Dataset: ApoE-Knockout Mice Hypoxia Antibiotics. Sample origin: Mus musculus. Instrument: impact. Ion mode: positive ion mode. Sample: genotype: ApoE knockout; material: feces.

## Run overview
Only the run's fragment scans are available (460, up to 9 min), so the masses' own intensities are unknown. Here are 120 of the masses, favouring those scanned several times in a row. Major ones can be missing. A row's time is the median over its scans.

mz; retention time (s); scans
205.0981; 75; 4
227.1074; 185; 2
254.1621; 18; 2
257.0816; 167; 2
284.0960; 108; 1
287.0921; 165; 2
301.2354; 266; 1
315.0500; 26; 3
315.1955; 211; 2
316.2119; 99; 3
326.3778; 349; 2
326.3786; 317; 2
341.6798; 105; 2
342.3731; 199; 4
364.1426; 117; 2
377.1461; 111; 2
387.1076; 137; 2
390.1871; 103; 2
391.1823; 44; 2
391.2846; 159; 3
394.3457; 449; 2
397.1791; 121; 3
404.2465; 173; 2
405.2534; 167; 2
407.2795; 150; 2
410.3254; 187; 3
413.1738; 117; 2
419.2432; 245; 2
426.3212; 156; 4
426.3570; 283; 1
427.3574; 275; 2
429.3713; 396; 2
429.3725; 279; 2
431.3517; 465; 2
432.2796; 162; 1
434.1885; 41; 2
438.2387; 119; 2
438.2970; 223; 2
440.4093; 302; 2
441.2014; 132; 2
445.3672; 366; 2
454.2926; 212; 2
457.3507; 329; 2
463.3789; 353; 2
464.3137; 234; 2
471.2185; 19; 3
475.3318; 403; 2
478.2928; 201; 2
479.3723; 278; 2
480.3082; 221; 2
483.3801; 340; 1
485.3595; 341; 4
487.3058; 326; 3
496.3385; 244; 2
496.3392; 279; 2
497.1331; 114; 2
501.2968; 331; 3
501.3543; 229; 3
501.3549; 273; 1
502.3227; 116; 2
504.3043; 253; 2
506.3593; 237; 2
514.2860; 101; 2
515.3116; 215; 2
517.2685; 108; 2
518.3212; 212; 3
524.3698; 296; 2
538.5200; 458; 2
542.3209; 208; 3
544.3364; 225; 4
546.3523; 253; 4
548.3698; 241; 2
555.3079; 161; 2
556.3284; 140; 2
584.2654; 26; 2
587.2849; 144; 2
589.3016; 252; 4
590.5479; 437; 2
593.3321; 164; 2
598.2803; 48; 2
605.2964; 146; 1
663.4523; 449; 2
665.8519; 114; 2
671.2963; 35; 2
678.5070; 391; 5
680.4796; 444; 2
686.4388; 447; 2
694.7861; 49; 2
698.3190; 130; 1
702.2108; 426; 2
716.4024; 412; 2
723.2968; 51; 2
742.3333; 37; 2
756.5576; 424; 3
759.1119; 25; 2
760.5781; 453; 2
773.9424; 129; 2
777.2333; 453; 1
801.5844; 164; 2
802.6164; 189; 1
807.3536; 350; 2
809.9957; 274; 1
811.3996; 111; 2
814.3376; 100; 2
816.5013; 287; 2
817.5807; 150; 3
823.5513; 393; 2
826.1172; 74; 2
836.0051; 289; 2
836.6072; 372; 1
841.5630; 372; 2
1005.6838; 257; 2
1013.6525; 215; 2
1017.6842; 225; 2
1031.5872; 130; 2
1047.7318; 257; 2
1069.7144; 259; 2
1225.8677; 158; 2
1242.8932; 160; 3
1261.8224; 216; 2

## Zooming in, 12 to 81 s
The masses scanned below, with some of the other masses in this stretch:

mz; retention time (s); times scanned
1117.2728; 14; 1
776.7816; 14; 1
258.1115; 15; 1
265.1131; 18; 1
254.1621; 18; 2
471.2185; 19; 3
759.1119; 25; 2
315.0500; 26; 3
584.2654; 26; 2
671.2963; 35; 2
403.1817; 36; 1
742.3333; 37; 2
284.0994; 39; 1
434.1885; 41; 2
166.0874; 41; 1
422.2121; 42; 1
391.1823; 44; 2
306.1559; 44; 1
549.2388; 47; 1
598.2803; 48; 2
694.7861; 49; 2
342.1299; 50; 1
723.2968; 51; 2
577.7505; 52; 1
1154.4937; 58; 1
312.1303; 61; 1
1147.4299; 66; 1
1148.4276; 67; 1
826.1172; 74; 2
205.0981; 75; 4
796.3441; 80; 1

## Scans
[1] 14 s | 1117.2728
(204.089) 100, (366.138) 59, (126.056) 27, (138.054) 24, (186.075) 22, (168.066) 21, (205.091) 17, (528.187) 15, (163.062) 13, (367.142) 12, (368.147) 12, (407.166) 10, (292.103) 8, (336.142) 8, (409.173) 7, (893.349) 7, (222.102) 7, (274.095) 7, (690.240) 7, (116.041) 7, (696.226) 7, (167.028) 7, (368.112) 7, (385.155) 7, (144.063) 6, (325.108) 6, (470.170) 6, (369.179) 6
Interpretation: Fragments with one fitting formula: 126.056 C6H8NO2+.

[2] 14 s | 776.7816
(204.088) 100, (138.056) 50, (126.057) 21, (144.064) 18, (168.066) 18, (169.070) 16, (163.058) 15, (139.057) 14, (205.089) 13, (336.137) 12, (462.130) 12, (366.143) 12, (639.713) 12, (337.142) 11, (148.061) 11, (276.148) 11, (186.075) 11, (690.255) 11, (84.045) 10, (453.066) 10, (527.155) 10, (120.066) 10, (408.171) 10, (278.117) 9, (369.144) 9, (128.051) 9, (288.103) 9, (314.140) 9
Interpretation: Fragments with one fitting formula: 128.051 C9H6N+, 126.057 C6H8NO2+, 120.066 C4H10NO3+, 84.045 C4H6NO+.

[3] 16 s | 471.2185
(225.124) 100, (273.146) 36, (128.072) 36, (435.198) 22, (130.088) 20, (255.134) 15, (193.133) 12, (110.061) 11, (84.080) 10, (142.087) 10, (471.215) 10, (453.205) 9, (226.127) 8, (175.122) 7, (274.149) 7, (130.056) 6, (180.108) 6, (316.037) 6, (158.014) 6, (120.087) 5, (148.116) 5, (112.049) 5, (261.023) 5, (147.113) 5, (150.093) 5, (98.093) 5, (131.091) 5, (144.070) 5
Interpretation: Ion formula C18H35N2O12+; adduct and structure open. (p = 0.98).
Assigned peaks: m/z 84.080 C5H10N+; m/z 110.061 C6H8NO+; m/z 128.072 C6H10NO2+; m/z 130.088 C6H12NO2+; m/z 142.087 C7H12NO2+; m/z 147.113 C6H15N2O2+; m/z 175.122 C11H15N2+; m/z 193.133 C11H17N2O+; m/z 225.124 C11H17N2O3+; m/z 255.134 C12H19N2O4+; m/z 261.023 C4H9N2O11+; m/z 273.146 C12H21N2O5+; m/z 435.198 C18H31N2O10+; m/z 453.205 C18H33N2O11+; m/z 471.215 precursor

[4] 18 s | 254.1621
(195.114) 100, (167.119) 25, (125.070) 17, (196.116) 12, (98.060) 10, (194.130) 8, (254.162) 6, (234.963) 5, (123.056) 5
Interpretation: [M+H]+ of C11H19N5O2; a weak lead is Verpacamide A, NC(N)=NCCCC1NC(=O)C2CCCN2C1=O or something close to it. (p = 0.65). Likely class: Carboxylic acids and derivatives.
Assigned peaks: m/z 98.060 C5H8NO+; m/z 123.056 C6H7N2O+; m/z 167.119 C9H15N2O+; m/z 194.130 C10H16N3O+; m/z 195.114 C10H15N2O2+; m/z 254.162 precursor

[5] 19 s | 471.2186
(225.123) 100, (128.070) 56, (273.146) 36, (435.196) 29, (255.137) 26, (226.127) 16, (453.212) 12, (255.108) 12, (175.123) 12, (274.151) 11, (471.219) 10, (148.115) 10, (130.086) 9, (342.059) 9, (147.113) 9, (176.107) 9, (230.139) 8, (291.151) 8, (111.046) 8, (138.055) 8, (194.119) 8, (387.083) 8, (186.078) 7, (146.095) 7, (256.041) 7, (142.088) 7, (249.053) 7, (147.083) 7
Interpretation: Ion formula C18H35N2O12+; adduct and structure open. (p = 0.98).
Assigned peaks: m/z 128.070 C6H10NO2+; m/z 130.086 C6H12NO2+; m/z 138.055 C7H8NO2+; m/z 142.088 C7H12NO2+; m/z 147.113 C6H15N2O2+; m/z 175.123 C11H15N2+; m/z 176.107 C11H14NO+; m/z 186.078 C8H12NO4+; m/z 194.119 C11H16NO2+; m/z 225.123 C11H17N2O3+; m/z 230.139 C11H20NO4+; m/z 255.108 C9H19O8+; m/z 273.146 C12H21N2O5+; m/z 435.196 C18H31N2O10+; m/z 453.212 C18H33N2O11+; m/z 471.219 precursor

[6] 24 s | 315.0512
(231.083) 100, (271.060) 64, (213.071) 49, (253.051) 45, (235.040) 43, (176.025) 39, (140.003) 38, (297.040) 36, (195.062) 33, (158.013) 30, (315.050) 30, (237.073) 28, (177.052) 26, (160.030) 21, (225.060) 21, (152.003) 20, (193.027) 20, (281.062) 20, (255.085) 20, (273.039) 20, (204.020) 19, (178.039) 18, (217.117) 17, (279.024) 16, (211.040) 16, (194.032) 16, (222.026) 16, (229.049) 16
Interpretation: Tentative composition C16H11O7+. This scan alone may not settle the call. Some main peaks are unassigned, so the spectrum may be mixed.

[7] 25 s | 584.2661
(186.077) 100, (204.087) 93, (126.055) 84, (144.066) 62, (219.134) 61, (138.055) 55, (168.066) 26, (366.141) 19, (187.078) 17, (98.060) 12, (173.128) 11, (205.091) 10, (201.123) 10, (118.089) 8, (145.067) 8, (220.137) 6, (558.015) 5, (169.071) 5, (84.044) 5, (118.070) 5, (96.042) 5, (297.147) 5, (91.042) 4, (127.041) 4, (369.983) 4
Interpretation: C23H42N3O14+; most likely C23H41N3O14 as [M+H]+. No structure assigned. (p = 0.96).
Assigned peaks: m/z 84.044 C4H6NO+; m/z 98.060 C5H8NO+; m/z 126.055 C6H8NO2+; m/z 127.041 C6H7O3+; m/z 138.055 C7H8NO2+; m/z 144.066 C6H10NO3+; m/z 168.066 C8H10NO3+; m/z 173.128 C8H17N2O2+; m/z 186.077 C8H12NO4+; m/z 201.123 C9H17N2O3+; m/z 204.087 C8H14NO5+; m/z 219.134 C9H19N2O4+; m/z 366.141 C14H24NO10+

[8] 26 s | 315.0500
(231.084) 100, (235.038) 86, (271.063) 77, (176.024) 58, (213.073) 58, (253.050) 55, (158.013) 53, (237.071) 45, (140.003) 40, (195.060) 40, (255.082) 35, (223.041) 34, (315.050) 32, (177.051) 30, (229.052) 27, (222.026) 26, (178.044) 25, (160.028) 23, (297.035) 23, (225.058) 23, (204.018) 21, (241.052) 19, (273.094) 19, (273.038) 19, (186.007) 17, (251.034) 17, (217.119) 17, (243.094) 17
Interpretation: Ion formula C16H11O7+; adduct and structure open. This scan alone may not settle the call. Some main peaks are unassigned, so the spectrum may be mixed.

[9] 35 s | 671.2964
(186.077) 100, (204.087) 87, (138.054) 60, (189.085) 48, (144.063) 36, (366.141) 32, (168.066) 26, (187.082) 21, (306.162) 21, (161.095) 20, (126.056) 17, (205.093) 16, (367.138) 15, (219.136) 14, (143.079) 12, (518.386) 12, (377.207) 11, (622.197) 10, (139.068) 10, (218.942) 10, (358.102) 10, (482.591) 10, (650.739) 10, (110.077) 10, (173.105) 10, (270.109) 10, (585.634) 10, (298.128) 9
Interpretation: Tentative composition C26H47N4O16+. (p = 0.60).
Assigned peaks: m/z 126.056 C6H8NO2+; m/z 168.066 C8H10NO3+; m/z 186.077 C8H12NO4+; m/z 204.087 C8H14NO5+; m/z 219.136 C9H19N2O4+; m/z 270.109 C11H16N3O5+; m/z 306.162 C19H20N3O+; m/z 366.141 C14H24NO10+; m/z 377.207 C15H29N4O7+

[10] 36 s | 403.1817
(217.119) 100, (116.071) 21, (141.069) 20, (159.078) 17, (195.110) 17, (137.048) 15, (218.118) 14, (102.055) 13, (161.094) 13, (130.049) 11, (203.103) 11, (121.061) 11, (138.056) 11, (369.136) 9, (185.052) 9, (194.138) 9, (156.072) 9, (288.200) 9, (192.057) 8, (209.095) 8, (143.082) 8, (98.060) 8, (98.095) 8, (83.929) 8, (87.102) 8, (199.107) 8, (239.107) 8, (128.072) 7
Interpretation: Fragments with one fitting formula: 128.072 C6H10NO2+, 116.071 C5H10NO2+, 102.055 C4H8NO2+.

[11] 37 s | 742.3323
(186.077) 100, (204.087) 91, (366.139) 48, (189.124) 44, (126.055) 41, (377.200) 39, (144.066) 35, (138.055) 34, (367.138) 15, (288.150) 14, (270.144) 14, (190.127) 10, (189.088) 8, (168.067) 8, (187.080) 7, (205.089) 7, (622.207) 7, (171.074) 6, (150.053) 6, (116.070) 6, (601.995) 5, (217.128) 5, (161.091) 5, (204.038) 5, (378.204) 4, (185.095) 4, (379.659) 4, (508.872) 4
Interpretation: Fragments with one fitting formula: 144.066 C6H10NO3+, 116.070 C5H10NO2+.

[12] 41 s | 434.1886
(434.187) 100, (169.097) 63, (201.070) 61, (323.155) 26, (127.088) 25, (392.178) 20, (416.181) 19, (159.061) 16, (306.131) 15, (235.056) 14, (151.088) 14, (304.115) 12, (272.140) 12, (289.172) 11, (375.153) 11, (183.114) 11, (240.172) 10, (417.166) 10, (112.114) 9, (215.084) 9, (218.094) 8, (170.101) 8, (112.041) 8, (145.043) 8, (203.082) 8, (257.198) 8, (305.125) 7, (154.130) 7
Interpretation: C17H32N5O4S2+; most likely C17H31N5O4S2 as [M+H]+. No structure assigned. This scan alone may not settle the call. (p = 0.81).
Assigned peaks: m/z 127.088 C6H11N2O+; m/z 145.043 C5H9N2OS+; m/z 151.088 C8H11N2O+; m/z 169.097 C8H13N2O2+; m/z 183.114 C9H15N2O2+; m/z 203.082 C11H11N2O2+; m/z 215.084 C12H11N2O2+; m/z 218.094 C11H12N3O2+; m/z 240.172 C12H22N3O2+; m/z 257.198 C12H25N4O2+; m/z 304.115 C12H22N3O2S2+; m/z 305.125 C14H25O3S2+; m/z 306.131 C12H24N3O2S2+; m/z 323.155 C15H23N4O2S+; m/z 375.153 C15H27N4O3S2+; m/z 392.178 C15H30N5O3S2+; m/z 416.181 C17H30N5O3S2+; m/z 417.166 C17H29N4O4S2+; m/z 434.187 precursor

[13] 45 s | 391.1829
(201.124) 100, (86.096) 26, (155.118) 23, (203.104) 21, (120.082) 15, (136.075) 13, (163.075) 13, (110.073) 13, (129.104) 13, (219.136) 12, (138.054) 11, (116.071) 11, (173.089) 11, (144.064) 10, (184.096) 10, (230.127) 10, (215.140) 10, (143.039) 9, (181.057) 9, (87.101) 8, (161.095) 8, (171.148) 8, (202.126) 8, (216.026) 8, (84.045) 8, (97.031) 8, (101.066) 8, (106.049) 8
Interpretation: Tentative composition C15H27N4O8+. The call may need more than this one scan. (p = 0.58).
Possible structures for C15H26N4O8 [M+H]+ (probability): 8% Lys-Asp-Glu, NCCCCC(N)C(=O)NC(CC(=O)O)C(=O)NC(CCC(=O)O)C(=O)O; 3% Lys-Glu-Asp, NCCCCC(N)C(=O)NC(CCC(=O)O)C(=O)NC(CC(=O)O)C(=O)O; 89% other
Assigned peaks: m/z 84.045 C4H6NO+; m/z 86.096 C5H12N+; m/z 116.071 C5H10NO2+; m/z 120.082 C8H10N+; m/z 129.104 C6H13N2O+; m/z 155.118 C8H15N2O+; m/z 163.075 C10H11O2+; m/z 201.124 C9H17N2O3+; m/z 203.104 C8H15N2O4+; m/z 215.140 C10H19N2O3+; m/z 216.026 C6H6N3O6+; m/z 219.136 C9H19N2O4+

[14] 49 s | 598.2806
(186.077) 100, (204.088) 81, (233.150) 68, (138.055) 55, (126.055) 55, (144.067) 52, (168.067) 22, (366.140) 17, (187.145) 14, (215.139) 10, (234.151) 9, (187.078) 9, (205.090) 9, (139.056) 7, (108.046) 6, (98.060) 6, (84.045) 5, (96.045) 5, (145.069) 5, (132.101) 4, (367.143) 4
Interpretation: C24H44N3O14+; most likely C24H43N3O14 as [M+H]+. No structure assigned. (p = 0.98). Likely class: Organooxygen compounds.
Possible structures for C24H43N3O14 [M+H]+ (probability): 8% CCC(C)C(NC(=O)C(N)C(C)OC1OC(CO)C(O)C(OC2OC(CO)C(O)C(O)C2O)C1NC(C)=O)C(=O)O (in silico); 4% CC(=O)NC1C(OC(C)C(N)C(=O)NC(CC(C)C)C(=O)O)OC(CO)C(O)C1OC1OC(CO)C(O)C(O)C1O (in silico); 88% other
Assigned peaks: m/z 84.045 C4H6NO+; m/z 96.045 C5H6NO+; m/z 98.060 C5H8NO+; m/z 126.055 C6H8NO2+; m/z 132.101 C6H14NO2+; m/z 138.055 C7H8NO2+; m/z 144.067 C6H10NO3+; m/z 168.067 C8H10NO3+; m/z 186.077 C8H12NO4+; m/z 187.145 C9H19N2O2+; m/z 204.088 C8H14NO5+; m/z 215.139 C10H19N2O3+; m/z 233.150 C10H21N2O4+; m/z 366.140 C14H24NO10+

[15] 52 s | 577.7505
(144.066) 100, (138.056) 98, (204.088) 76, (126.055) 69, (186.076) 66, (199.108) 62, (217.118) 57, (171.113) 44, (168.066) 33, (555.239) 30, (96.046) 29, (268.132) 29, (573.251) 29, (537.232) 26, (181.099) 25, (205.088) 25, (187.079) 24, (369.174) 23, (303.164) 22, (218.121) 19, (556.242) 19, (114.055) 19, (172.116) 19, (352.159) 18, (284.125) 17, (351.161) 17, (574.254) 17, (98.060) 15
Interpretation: Fragments with one fitting formula: 144.066 C6H10NO3+, 96.046 C5H6NO+.

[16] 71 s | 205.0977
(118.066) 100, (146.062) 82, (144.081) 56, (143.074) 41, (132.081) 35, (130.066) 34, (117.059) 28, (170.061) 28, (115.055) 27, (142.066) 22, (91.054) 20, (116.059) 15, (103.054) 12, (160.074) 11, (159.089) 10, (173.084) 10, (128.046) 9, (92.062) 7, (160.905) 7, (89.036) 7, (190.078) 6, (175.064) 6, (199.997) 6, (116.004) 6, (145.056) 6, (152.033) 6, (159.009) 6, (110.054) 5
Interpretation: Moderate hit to Tryptophan, NC(Cc1c[nH]c2ccccc12)C(=O)O; C11H12N2O2 as [M+H]+. The formula is firmer than the structure. (Organoheterocyclic compounds / Indoles and derivatives).
Assigned peaks: m/z 91.054 C7H7+; m/z 115.055 C9H7+; m/z 118.066 C8H8N+; m/z 130.066 C9H8N+; m/z 132.081 C9H10N+; m/z 142.066 C10H8N+; m/z 144.081 C10H10N+; m/z 146.062 C9H8NO+; m/z 170.061 C11H8NO+

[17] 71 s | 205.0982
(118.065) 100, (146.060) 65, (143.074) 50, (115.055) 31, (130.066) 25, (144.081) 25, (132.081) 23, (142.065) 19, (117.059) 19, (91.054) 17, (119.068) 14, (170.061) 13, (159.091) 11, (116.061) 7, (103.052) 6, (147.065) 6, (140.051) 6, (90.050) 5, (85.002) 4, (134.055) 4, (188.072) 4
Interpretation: [M+H]+, C11H12N2O2, NC(Cc1c[nH]c2ccccc12)C(=O)O, Tryptophan [level 2]. Class: Organoheterocyclic compounds > Indoles and derivatives.
Assigned peaks: m/z 91.054 C7H7+; m/z 115.055 C9H7+; m/z 118.065 C8H8N+; m/z 130.066 C9H8N+ indolylmethyl (quinolinium); m/z 132.081 C9H10N+; m/z 142.065 C10H8N+; m/z 144.081 C10H10N+; m/z 146.060 C9H8NO+; m/z 159.091 C10H11N2+ tryptophan immonium; m/z 170.061 C11H8NO+

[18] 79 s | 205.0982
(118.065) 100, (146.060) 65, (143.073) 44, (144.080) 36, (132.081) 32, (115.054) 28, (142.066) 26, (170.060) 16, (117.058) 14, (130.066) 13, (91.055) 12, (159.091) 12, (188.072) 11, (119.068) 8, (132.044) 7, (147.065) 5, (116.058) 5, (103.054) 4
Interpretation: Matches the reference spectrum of Tryptophan. Formula C11H12N2O2, ion [M+H]+, structure NC(Cc1c[nH]c2ccccc12)C(=O)O. (Organoheterocyclic compounds > Indoles and derivatives).
Assigned peaks: m/z 91.055 C7H7+; m/z 115.054 C9H7+; m/z 118.065 C8H8N+; m/z 130.066 C9H8N+ indolylmethyl (quinolinium); m/z 132.081 C9H10N+; m/z 142.066 C10H8N+; m/z 144.080 C10H10N+; m/z 146.060 C9H8NO+; m/z 159.091 C10H11N2+ tryptophan immonium; m/z 170.060 C11H8NO+; m/z 188.072 C11H10NO2+

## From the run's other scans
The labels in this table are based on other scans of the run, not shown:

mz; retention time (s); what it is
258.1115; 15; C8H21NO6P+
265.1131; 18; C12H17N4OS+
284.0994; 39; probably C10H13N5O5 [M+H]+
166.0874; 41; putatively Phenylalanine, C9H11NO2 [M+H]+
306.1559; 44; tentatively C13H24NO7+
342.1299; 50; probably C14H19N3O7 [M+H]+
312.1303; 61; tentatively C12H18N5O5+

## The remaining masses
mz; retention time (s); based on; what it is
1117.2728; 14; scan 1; unknown
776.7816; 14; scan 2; unknown
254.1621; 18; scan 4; tentatively Verpacamide A or an isomer, C11H19N5O2 [M+H]+
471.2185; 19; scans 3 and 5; C18H35N2O12+
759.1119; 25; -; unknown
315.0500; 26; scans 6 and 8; tentatively C16H11O7+ (the spectrum may be mixed)
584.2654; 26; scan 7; probably C23H41N3O14 [M+H]+
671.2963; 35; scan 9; tentatively C26H47N4O16+
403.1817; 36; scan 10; unknown
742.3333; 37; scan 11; unknown
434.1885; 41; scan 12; probably C17H31N5O4S2 [M+H]+
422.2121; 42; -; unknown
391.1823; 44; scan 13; tentatively C15H27N4O8+
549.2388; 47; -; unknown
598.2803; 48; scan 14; probably C24H43N3O14 [M+H]+
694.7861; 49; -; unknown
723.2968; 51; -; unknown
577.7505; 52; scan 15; unknown
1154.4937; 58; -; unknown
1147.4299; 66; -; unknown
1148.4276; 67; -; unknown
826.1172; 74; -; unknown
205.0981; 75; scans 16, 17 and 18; putatively Tryptophan, C11H12N2O2 [M+H]+
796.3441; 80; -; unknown